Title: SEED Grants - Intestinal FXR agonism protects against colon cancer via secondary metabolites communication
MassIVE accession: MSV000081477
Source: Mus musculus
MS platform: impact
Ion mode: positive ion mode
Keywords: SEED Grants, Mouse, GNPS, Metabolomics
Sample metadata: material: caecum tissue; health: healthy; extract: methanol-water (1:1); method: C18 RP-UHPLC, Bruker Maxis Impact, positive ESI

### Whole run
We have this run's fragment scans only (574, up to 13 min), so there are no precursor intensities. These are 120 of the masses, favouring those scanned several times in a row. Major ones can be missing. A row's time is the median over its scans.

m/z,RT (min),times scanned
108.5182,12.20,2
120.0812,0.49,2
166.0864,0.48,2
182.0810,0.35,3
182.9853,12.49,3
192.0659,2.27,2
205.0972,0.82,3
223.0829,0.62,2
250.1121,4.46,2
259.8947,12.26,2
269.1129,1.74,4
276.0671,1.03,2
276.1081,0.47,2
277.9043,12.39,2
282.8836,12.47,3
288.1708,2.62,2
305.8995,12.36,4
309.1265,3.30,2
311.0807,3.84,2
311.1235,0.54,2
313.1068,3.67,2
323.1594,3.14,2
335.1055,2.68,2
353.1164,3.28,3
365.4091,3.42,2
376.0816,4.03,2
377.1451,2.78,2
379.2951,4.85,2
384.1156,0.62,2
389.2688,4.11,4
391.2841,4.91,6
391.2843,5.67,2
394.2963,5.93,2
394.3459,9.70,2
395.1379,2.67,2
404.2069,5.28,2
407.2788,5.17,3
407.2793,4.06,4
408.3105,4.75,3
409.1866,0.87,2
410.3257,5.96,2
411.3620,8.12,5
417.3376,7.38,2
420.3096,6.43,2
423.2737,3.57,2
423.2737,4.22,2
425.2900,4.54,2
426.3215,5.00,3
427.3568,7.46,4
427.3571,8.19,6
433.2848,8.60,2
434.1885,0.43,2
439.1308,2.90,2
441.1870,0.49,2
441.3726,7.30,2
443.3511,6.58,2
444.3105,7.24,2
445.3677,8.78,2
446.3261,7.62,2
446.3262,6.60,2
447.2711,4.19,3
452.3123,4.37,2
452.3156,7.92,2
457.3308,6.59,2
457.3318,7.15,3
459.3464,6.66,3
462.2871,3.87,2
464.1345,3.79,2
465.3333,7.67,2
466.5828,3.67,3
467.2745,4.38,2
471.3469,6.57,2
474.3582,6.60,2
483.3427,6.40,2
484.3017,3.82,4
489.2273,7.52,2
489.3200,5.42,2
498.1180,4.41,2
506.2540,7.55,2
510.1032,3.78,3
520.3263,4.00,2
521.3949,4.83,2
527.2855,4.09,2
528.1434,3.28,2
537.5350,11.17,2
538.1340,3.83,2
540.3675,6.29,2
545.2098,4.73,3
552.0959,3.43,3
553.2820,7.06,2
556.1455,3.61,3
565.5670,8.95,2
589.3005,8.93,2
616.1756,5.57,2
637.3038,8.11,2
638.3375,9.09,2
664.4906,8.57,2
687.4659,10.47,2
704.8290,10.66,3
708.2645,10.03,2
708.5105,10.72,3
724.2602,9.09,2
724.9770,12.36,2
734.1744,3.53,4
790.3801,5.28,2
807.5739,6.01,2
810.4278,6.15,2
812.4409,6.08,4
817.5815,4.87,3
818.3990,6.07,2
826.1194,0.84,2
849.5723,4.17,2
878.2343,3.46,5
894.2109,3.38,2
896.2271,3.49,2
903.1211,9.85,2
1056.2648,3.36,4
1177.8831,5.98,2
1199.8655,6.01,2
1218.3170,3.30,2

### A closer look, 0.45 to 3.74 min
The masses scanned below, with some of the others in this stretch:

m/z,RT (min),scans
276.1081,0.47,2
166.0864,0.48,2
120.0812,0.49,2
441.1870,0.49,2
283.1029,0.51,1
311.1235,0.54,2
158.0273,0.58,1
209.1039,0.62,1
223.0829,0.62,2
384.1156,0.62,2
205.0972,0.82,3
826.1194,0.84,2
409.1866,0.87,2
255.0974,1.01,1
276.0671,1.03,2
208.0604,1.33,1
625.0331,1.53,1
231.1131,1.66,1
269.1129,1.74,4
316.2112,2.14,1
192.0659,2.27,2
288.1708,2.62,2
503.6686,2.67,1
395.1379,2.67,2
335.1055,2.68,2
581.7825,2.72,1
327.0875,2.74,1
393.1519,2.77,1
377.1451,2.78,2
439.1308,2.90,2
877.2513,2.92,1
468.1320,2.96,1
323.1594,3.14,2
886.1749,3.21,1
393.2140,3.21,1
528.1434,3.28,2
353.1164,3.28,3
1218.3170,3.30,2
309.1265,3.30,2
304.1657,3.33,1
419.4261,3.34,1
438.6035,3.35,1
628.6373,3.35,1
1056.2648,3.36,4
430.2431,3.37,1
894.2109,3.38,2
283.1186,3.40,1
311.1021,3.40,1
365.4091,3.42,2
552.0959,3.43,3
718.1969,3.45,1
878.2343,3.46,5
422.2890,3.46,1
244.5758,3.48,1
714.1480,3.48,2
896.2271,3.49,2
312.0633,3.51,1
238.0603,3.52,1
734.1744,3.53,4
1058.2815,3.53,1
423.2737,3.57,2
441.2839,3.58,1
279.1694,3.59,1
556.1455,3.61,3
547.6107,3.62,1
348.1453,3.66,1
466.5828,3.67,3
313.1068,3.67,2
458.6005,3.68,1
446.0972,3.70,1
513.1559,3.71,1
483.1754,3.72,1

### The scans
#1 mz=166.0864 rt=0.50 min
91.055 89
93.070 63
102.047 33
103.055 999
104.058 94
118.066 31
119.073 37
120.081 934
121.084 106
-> [M+H]+, C9H11NO2, NC(Cc1ccccc1)C(=O)O, Phenylalanine [level 2]. Compound class: Organic acids and derivatives / Carboxylic acids and derivatives.
Peaks:
  120.081 C8H10N+ phenylalanine immonium
  103.055 C8H7+ (loss of CH5NO2)
  93.070 C7H9+ (loss of C2H3NO2)
  91.055 C7H7+ benzyl/tropylium

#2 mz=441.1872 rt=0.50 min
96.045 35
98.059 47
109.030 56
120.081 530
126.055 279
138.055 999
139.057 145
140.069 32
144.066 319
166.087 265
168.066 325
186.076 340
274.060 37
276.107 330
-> Ion C20H29N2O9+, likely [M+H]+ of C20H28N2O9; structure open. Confidence 0.98.
Peaks:
  276.107 C11H18NO7+
  186.076 C8H12NO4+
  168.066 C8H10NO3+
  166.087 C9H12NO2+
  144.066 C6H10NO3+
  138.055 C7H8NO2+
  126.055 C6H8NO2+
  120.081 C8H10N+
  98.059 C5H8NO+

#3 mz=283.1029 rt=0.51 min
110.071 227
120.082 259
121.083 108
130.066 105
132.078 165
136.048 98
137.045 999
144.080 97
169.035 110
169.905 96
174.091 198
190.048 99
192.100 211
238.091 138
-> Tentative formulas, best first: C11H15N4O5+, score 0.32. Neutral losses: C6H10O4 to 137.045. Low-mass fragments fit 144.080 C10H10N+, 130.066 C9H8N+, 110.071 C5H8N3+. Commonly read as 110.071 (histidine immonium), though other structures fit.

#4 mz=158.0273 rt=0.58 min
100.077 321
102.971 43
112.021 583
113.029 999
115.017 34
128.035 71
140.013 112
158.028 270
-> [M+H]+ of C6H7NO2S, probably Cc1ncsc1CC(=O)O. Confidence 0.72.
Peaks:
  158.028 precursor
  112.021 C5H6NS+ (loss of CH2O2)
Candidates for C6H7NO2S [M+H]+, with the chance of each:
  Cc1ncsc1CC(=O)O, p=72%
  not listed, p=28%

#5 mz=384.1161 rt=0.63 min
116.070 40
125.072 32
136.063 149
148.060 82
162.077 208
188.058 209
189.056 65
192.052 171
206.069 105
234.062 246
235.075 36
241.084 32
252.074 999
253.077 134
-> [M+H]+ of C14H17N5O8. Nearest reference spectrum S-N6-succinyladenosine, OC(=O)CC(Nc1ncnc2c1ncn2C1OC(CO)C(O)C1O)C(=O)O; the fit is partial, so an isomer is as likely. Class: Purine nucleosides.
Peaks:
  234.062 C9H8N5O3+
  206.069 C10H10N2O3+•
  188.058 C10H8N2O2+•
  148.060 C5H10NO4+
  136.063 C7H8N2O+•

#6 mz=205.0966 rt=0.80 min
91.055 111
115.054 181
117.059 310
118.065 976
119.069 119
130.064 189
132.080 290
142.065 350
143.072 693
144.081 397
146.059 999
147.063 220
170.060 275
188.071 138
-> C11H12N2O2, seen as [M+H]+. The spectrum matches Tryptophan, NC(Cc1c[nH]c2ccccc12)C(=O)O (MSI level 2). (Organoheterocyclic compounds > Indoles and derivatives).
Peaks:
  188.071 C11H10NO2+ (loss of NH3)
  170.060 C11H8NO+ (loss of H2O + NH3)
  146.059 C9H8NO+ (loss of C2H5NO)
  144.081 C10H10N+ (loss of CH3NO2)
  143.072 C10H9N+•
  142.065 C10H8N+ (loss of CH5NO2)
  132.080 C9H10N+ (loss of C2H3NO2)
  130.064 C9H8N+ indolylmethyl (quinolinium)
  118.065 C8H8N+ (loss of C3H5NO2)
  115.054 C9H7+ (loss of C2H6N2O2)

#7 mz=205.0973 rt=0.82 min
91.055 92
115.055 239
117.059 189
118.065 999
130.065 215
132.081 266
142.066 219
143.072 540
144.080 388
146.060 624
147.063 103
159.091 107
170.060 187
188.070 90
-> Neutral formula C11H12N2O2 ([M+H]+); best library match Tryptophan, SMILES NC(Cc1c[nH]c2ccccc12)C(=O)O. (Organoheterocyclic compounds / Indoles and derivatives).
Peaks:
  188.070 C11H10NO2+ (loss of NH3)
  170.060 C11H8NO+ (loss of H2O + NH3)
  159.091 C10H11N2+ tryptophan immonium
  146.060 C9H8NO+ (loss of C2H5NO)
  144.080 C10H10N+ (loss of CH3NO2)
  143.072 C10H9N+•
  142.066 C10H8N+ (loss of CH5NO2)
  132.081 C9H10N+ (loss of C2H3NO2)
  130.065 C9H8N+ indolylmethyl (quinolinium)
  118.065 C8H8N+ (loss of C3H5NO2)
  115.055 C9H7+ (loss of C2H6N2O2)

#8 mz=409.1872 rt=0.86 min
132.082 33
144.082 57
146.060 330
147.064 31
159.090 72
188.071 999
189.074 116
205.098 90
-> Ion formula C22H25N4O4+; adduct and structure open. Confidence 0.99. Likely class: Indoles and derivatives.
Peaks:
  205.098 C11H13N2O2+
  188.071 C11H10NO2+
  146.060 C9H8NO+

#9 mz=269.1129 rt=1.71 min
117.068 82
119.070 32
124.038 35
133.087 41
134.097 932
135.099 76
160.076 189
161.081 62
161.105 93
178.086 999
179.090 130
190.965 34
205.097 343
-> Ion C12H17N2O5+, likely [M+H]+ of C12H16N2O5; structure open. Confidence 0.92. Likely class: Carboxylic acids and derivatives.
Peaks:
  205.097 C11H13N2O2+ (loss of CH2O2 + H2O)
  178.086 C10H12NO2+ (loss of C2H5NO3)
  160.076 C10H10NO+
  134.097 C9H12N+
  133.087 C6H13O3+
Candidates for C12H16N2O5 [M+H]+, with the chance of each:
  NC(CCCCn1c(C=O)ccc1C(=O)O)C(=O)O (in silico), p=19%
  not listed, p=81%

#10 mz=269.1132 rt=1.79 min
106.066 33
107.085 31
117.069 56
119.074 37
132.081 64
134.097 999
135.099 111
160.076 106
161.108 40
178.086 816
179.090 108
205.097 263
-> Ion C12H17N2O5+, likely [M+H]+ of C12H16N2O5; structure open. Confidence 0.93. Likely class: Carboxylic acids and derivatives.
Peaks:
  205.097 C11H13N2O2+ (loss of CH2O2 + H2O)
  178.086 C10H12NO2+ (loss of C2H5NO3)
  160.076 C10H10NO+
  134.097 C9H12N+
  132.081 C9H10N+
  117.069 C9H9+
Candidates for C12H16N2O5 [M+H]+, with the chance of each:
  NC(CCCCn1c(C=O)ccc1C(=O)O)C(=O)O (in silico), p=19%
  not listed, p=81%

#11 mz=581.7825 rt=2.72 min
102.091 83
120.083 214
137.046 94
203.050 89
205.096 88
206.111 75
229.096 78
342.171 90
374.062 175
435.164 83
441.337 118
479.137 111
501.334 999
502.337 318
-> Low-mass fragments fit 137.046 C5H5N4O+, 102.091 C5H12NO+.

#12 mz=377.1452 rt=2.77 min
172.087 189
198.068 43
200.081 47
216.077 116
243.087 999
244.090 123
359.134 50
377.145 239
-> Riboflavin, C17H20N4O6, [M+H]+, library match (level 2). SMILES Cc1cc2nc3c(=O)[nH]c(=O)nc-3n(CC(O)C(O)C(O)CO)c2cc1C. (Organoheterocyclic compounds / Pteridines and derivatives).
Peaks:
  377.145 precursor
  359.134 C17H19N4O5+ (loss of H2O)
  200.081 C11H10N3O+
  172.087 C10H10N3+

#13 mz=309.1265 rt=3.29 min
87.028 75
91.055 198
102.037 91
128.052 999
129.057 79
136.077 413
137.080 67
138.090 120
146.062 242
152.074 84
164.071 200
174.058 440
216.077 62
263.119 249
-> [M+H]+ of C15H20N2O3S, probably benzylpenilloic acid, CC1(C)SC(CNC(=O)Cc2ccccc2)NC1C(=O)O. Confidence 0.73.
Peaks:
  174.058 C7H12NO2S+
  164.071 C9H10NO2+
  152.074 C5H14NO2S+
  128.052 C6H10NS+
  102.037 C4H8NS+
  91.055 C7H7+ benzyl/tropylium
Candidates for C15H20N2O3S [M+H]+, with the chance of each:
  benzylpenilloic acid, CC1(C)SC(CNC(=O)Cc2ccccc2)NC1C(=O)O, p=73%
  not listed, p=27%

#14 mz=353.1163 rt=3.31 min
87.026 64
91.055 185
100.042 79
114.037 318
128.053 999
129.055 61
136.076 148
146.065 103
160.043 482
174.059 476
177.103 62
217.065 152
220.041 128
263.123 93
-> [M+H]+ of C16H20N2O5S; best candidate, uncertain: Benzylpenicilloic acid, CC1(C)SC(C(NC(=O)Cc2ccccc2)C(=O)O)NC1C(=O)O. Confidence 0.67. Likely class: Carboxylic acids and derivatives.
Peaks:
  217.065 C8H13N2O3S+
  177.103 C10H13N2O+
  174.059 C7H12NO2S+
  160.043 C6H10NO2S+
  136.076 C8H10NO+
  128.053 C6H10NS+
  114.037 C5H8NS+
  91.055 C7H7+
  87.026 C4H7S+
Candidates for C16H20N2O5S [M+H]+, with the chance of each:
  Benzylpenicilloic acid, CC1(C)SC(C(NC(=O)Cc2ccccc2)C(=O)O)NC1C(=O)O, p=67%
  CC1(C)C(C(=O)O)N2C(=O)C(NC(=O)Cc3ccccc3)C2[SH]1O, p=7%
  not listed, p=26%

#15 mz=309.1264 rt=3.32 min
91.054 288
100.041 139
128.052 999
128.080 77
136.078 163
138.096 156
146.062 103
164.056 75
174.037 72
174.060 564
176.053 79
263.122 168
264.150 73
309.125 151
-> [M+H]+ of C15H20N2O3S, probably benzylpenilloic acid, CC1(C)SC(CNC(=O)Cc2ccccc2)NC1C(=O)O. Confidence 0.75. Likely class: Carboxylic acids and derivatives.
Peaks:
  309.125 precursor
  263.122 C14H19N2OS+ (loss of CH2O2)
  176.053 C10H10NS+
  174.037 C10H8NS+
  136.078 C5H14NOS+
  128.052 C6H10NS+
  91.054 C7H7+ benzyl/tropylium
Candidates for C15H20N2O3S [M+H]+, with the chance of each:
  benzylpenilloic acid, CC1(C)SC(CNC(=O)Cc2ccccc2)NC1C(=O)O, p=75%
  not listed, p=25%

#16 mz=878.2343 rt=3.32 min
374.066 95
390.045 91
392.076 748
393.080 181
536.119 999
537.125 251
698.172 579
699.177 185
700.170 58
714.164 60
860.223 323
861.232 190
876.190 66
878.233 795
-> Neutral losses: H2O to 860.223, C6H12O6 to 698.172.

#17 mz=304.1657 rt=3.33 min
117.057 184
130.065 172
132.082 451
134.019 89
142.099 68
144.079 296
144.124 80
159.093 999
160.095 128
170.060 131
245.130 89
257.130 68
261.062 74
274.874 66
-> Ion formula probably C16H22N3O3+.

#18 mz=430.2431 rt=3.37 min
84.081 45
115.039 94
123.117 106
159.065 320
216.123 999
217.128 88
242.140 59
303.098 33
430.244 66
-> [M+H]+ of C21H35NO8, probably COC(=O)CCC(=O)OCCN1C(C)(C)CC(OC(=O)CCC(=O)OC)CC1(C)C. Confidence 0.76. Likely class: Carboxylic acids and derivatives.
Peaks:
  430.244 precursor
  216.123 C10H18NO4+
  159.065 C7H11O4+
  123.117 C9H15+
  115.039 C5H7O3+
  84.081 C5H10N+ tetrahydropyridinium (piperidine type)
Candidates for C21H35NO8 [M+H]+, with the chance of each:
  COC(=O)CCC(=O)OCCN1C(C)(C)CC(OC(=O)CCC(=O)OC)CC1(C)C, p=76%
  not listed, p=24%

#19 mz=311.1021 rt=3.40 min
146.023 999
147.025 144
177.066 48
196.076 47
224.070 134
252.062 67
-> [M+H]+ of C17H14N2O4; a weak lead is Cyclopenol, CN1C(=O)c2ccccc2N=C(O)C12OC2c1cccc(O)c1 or something close to it. Confidence 0.62. Likely class: Benzodiazepines.
Peaks:
  224.070 C14H10NO2+ (loss of C3H5NO2)
  196.076 C13H10NO+
  177.066 C9H9N2O2+
Candidates for C17H14N2O4 [M+H]+, with the chance of each:
  Cyclopenol, CN1C(=O)c2ccccc2N=C(O)C12OC2c1cccc(O)c1, p=48%
  CN1C(=O)c2ccccc2NC(=O)C12OC2c1ccc(O)cc1 (in silico), p=3%
  not listed, p=49%

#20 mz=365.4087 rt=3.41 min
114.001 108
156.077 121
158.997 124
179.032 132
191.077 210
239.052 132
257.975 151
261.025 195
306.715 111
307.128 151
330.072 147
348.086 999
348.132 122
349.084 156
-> Low-mass fragments fit 156.077 C6H10N3O2+.

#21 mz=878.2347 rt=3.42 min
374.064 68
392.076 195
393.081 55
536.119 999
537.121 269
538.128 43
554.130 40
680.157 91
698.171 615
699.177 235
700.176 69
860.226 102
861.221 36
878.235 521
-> Neutral losses: H2O to 860.226, C6H12O6 to 698.171.

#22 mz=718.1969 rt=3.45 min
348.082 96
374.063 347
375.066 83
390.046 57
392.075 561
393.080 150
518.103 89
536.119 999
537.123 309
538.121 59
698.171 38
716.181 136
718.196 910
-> Tentative formulas, best first: C33H36NO17+, score 0.90. If C33H36NO17+: assigned ions: 536.119 C27H22NO11+, 392.075 C21H14NO7+, 390.046 C17H12NO10+.

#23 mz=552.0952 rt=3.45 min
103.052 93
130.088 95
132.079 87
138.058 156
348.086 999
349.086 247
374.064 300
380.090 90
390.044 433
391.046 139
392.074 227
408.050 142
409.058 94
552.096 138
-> Ion formula probably C27H22NO10S+. Confidence 0.52.
Peaks:
  552.096 precursor
  409.058 C18H17O9S+
  392.074 C25H14NO2S+
  390.044 C21H12NO5S+
  348.086 C20H14NO5+

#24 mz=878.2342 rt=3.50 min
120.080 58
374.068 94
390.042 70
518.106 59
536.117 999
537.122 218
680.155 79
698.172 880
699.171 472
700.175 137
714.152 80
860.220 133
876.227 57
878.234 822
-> Neutral losses: C6H12O6 to 698.172. Low-mass fragments fit 120.080 C8H10N+.

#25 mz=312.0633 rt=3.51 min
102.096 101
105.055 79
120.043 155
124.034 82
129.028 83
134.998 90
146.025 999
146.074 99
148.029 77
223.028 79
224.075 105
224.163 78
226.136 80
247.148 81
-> Low-mass fragments fit 105.055 C4H9O3+.

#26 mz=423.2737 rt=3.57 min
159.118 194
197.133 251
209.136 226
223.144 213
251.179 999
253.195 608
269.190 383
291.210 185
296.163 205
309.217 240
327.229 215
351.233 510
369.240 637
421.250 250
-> Ion formula probably C24H39O6+. Some main peaks are unassigned, so the spectrum may be mixed.

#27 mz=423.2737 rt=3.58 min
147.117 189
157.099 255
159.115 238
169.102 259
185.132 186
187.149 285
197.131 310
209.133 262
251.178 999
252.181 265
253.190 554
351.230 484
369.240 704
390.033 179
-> Ion formula probably C24H39O6+. Some main peaks are unassigned, so the spectrum may be mixed.

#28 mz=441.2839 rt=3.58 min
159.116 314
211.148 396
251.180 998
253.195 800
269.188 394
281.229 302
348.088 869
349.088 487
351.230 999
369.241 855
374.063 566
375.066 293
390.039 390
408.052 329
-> Ion C24H41O7+, likely [M+H]+ of C24H40O7; structure open. Some main peaks are unassigned, so the spectrum may be mixed.

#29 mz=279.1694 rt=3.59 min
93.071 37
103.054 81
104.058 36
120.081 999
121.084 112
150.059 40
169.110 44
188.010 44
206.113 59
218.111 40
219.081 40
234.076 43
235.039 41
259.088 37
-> Ion C15H23N2O3+, likely [M+H]+ of C15H22N2O3; structure open. Confidence 0.96. Likely class: Carboxylic acids and derivatives.
Peaks:
  120.081 C8H10N+
  103.054 C8H7+
Candidates for C15H22N2O3 [M+H]+, with the chance of each:
  H-Phe-Leu-OH, CC(C)CC(NC(=O)C(N)Cc1ccccc1)C(=O)O, p=8%
  Phenylalanylisoleucine, CCC(C)C(NC(=O)C(N)Cc1ccccc1)C(=O)O, p=3%
  not listed, p=89%

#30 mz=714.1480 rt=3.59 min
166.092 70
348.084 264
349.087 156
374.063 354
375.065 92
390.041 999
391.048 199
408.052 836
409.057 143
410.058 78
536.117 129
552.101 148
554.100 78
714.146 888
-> Tentative formulas, best first: C27H33NNaO20+, score 0.22.

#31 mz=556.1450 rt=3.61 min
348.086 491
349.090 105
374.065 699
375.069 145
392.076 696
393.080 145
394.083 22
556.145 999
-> Tentative formulas, best first: C22H31NNaO12S+, score 0.71. The first would be C22H31NO12S as [M+Na]+. If C22H31NNaO12S+: assigned ions: 392.076 C16H19NNaO7S+, 374.065 C16H17NNaO6S+, 348.086 C15H19NNaO5S+.

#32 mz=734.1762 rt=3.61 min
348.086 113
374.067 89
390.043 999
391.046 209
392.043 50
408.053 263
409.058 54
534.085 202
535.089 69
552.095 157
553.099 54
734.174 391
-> Unassigned.

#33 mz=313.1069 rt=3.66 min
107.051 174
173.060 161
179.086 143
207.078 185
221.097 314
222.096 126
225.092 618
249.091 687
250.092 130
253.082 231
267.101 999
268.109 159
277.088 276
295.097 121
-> Ion formula probably C18H17O5+. A better scan would help confirm this. Confidence 0.90.
Peaks:
  295.097 C18H15O4+ (loss of H2O)
  268.109 C17H16O3+•
  267.101 C17H15O3+ (loss of CH2O2)
  249.091 C17H13O2+ (loss of CH2O2 + H2O)
  179.086 C14H11+
  173.060 C11H9O2+

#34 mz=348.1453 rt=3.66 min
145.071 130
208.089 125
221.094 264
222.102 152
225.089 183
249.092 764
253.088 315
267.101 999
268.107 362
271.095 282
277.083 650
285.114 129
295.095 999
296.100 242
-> Ion formula probably C18H22NO6+. A better scan would help confirm this.

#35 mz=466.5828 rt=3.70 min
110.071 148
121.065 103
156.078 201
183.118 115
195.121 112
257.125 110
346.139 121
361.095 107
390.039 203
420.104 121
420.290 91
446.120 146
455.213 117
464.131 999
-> Low-mass fragments fit 121.065 C8H9O+, 110.071 C5H8N3+.

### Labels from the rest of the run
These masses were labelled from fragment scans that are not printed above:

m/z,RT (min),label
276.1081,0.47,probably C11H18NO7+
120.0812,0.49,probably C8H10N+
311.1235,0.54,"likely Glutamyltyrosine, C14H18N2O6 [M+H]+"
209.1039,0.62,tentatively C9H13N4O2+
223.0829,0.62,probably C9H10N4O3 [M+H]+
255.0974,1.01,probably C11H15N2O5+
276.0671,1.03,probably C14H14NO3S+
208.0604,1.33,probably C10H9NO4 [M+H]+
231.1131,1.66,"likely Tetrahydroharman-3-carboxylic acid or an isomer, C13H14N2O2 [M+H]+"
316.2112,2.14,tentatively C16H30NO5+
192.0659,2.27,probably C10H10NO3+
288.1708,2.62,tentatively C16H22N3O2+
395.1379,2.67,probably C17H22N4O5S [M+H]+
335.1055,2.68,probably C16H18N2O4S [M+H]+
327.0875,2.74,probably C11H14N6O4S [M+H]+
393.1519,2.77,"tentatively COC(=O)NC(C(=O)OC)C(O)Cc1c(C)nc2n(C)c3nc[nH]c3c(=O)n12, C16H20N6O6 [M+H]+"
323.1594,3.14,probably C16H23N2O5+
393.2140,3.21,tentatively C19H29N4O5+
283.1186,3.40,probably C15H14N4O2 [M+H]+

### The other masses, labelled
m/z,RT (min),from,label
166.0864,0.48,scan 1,"putatively Phenylalanine, C9H11NO2 [M+H]+"
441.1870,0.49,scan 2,probably C20H28N2O9 [M+H]+
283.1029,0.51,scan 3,not assigned
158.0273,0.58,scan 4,"likely Cc1ncsc1CC(=O)O, C6H7NO2S [M+H]+"
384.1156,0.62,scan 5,"tentatively S-N6-succinyladenosine or an isomer, C14H17N5O8 [M+H]+"
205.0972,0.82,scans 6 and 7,"putatively Tryptophan, C11H12N2O2 [M+H]+"
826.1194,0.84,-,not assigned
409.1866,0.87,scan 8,C22H25N4O4+
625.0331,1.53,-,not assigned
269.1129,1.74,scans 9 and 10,probably C12H16N2O5 [M+H]+
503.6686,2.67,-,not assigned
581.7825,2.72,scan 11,not assigned
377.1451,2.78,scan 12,"putatively Riboflavin, C17H20N4O6 [M+H]+"
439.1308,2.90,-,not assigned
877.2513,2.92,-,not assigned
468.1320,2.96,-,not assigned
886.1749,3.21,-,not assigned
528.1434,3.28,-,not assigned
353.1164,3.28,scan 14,"tentatively Benzylpenicilloic acid, C16H20N2O5S [M+H]+"
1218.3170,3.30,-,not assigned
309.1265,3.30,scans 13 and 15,"likely benzylpenilloic acid, C15H20N2O3S [M+H]+"
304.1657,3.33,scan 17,tentatively C16H22N3O3+
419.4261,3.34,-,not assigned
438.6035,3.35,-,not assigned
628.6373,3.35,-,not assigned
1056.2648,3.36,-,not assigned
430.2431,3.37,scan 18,"likely COC(=O)CCC(=O)OCCN1C(C)(C)CC(OC(=O)CCC(=O)OC)CC1(C)C, C21H35NO8 [M+H]+, usually a lab contaminant"
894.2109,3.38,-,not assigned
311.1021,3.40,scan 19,"tentatively Cyclopenol or an isomer, C17H14N2O4 [M+H]+"
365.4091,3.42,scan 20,not assigned
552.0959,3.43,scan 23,tentatively C27H22NO10S+
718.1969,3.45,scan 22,not assigned
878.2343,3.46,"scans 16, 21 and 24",not assigned
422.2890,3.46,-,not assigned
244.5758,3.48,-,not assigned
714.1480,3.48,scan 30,not assigned
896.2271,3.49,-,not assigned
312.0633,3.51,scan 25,not assigned
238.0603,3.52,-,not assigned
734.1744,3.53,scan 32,not assigned
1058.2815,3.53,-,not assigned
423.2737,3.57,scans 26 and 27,tentatively C24H39O6+ (the spectrum may be mixed)
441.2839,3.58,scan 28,probably C24H40O7 [M+H]+ (the spectrum may be mixed)
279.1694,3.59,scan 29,probably C15H22N2O3 [M+H]+
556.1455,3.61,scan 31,not assigned
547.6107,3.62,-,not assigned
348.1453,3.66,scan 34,tentatively C18H22NO6+
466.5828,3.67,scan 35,not assigned
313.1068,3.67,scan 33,tentatively C18H17O5+
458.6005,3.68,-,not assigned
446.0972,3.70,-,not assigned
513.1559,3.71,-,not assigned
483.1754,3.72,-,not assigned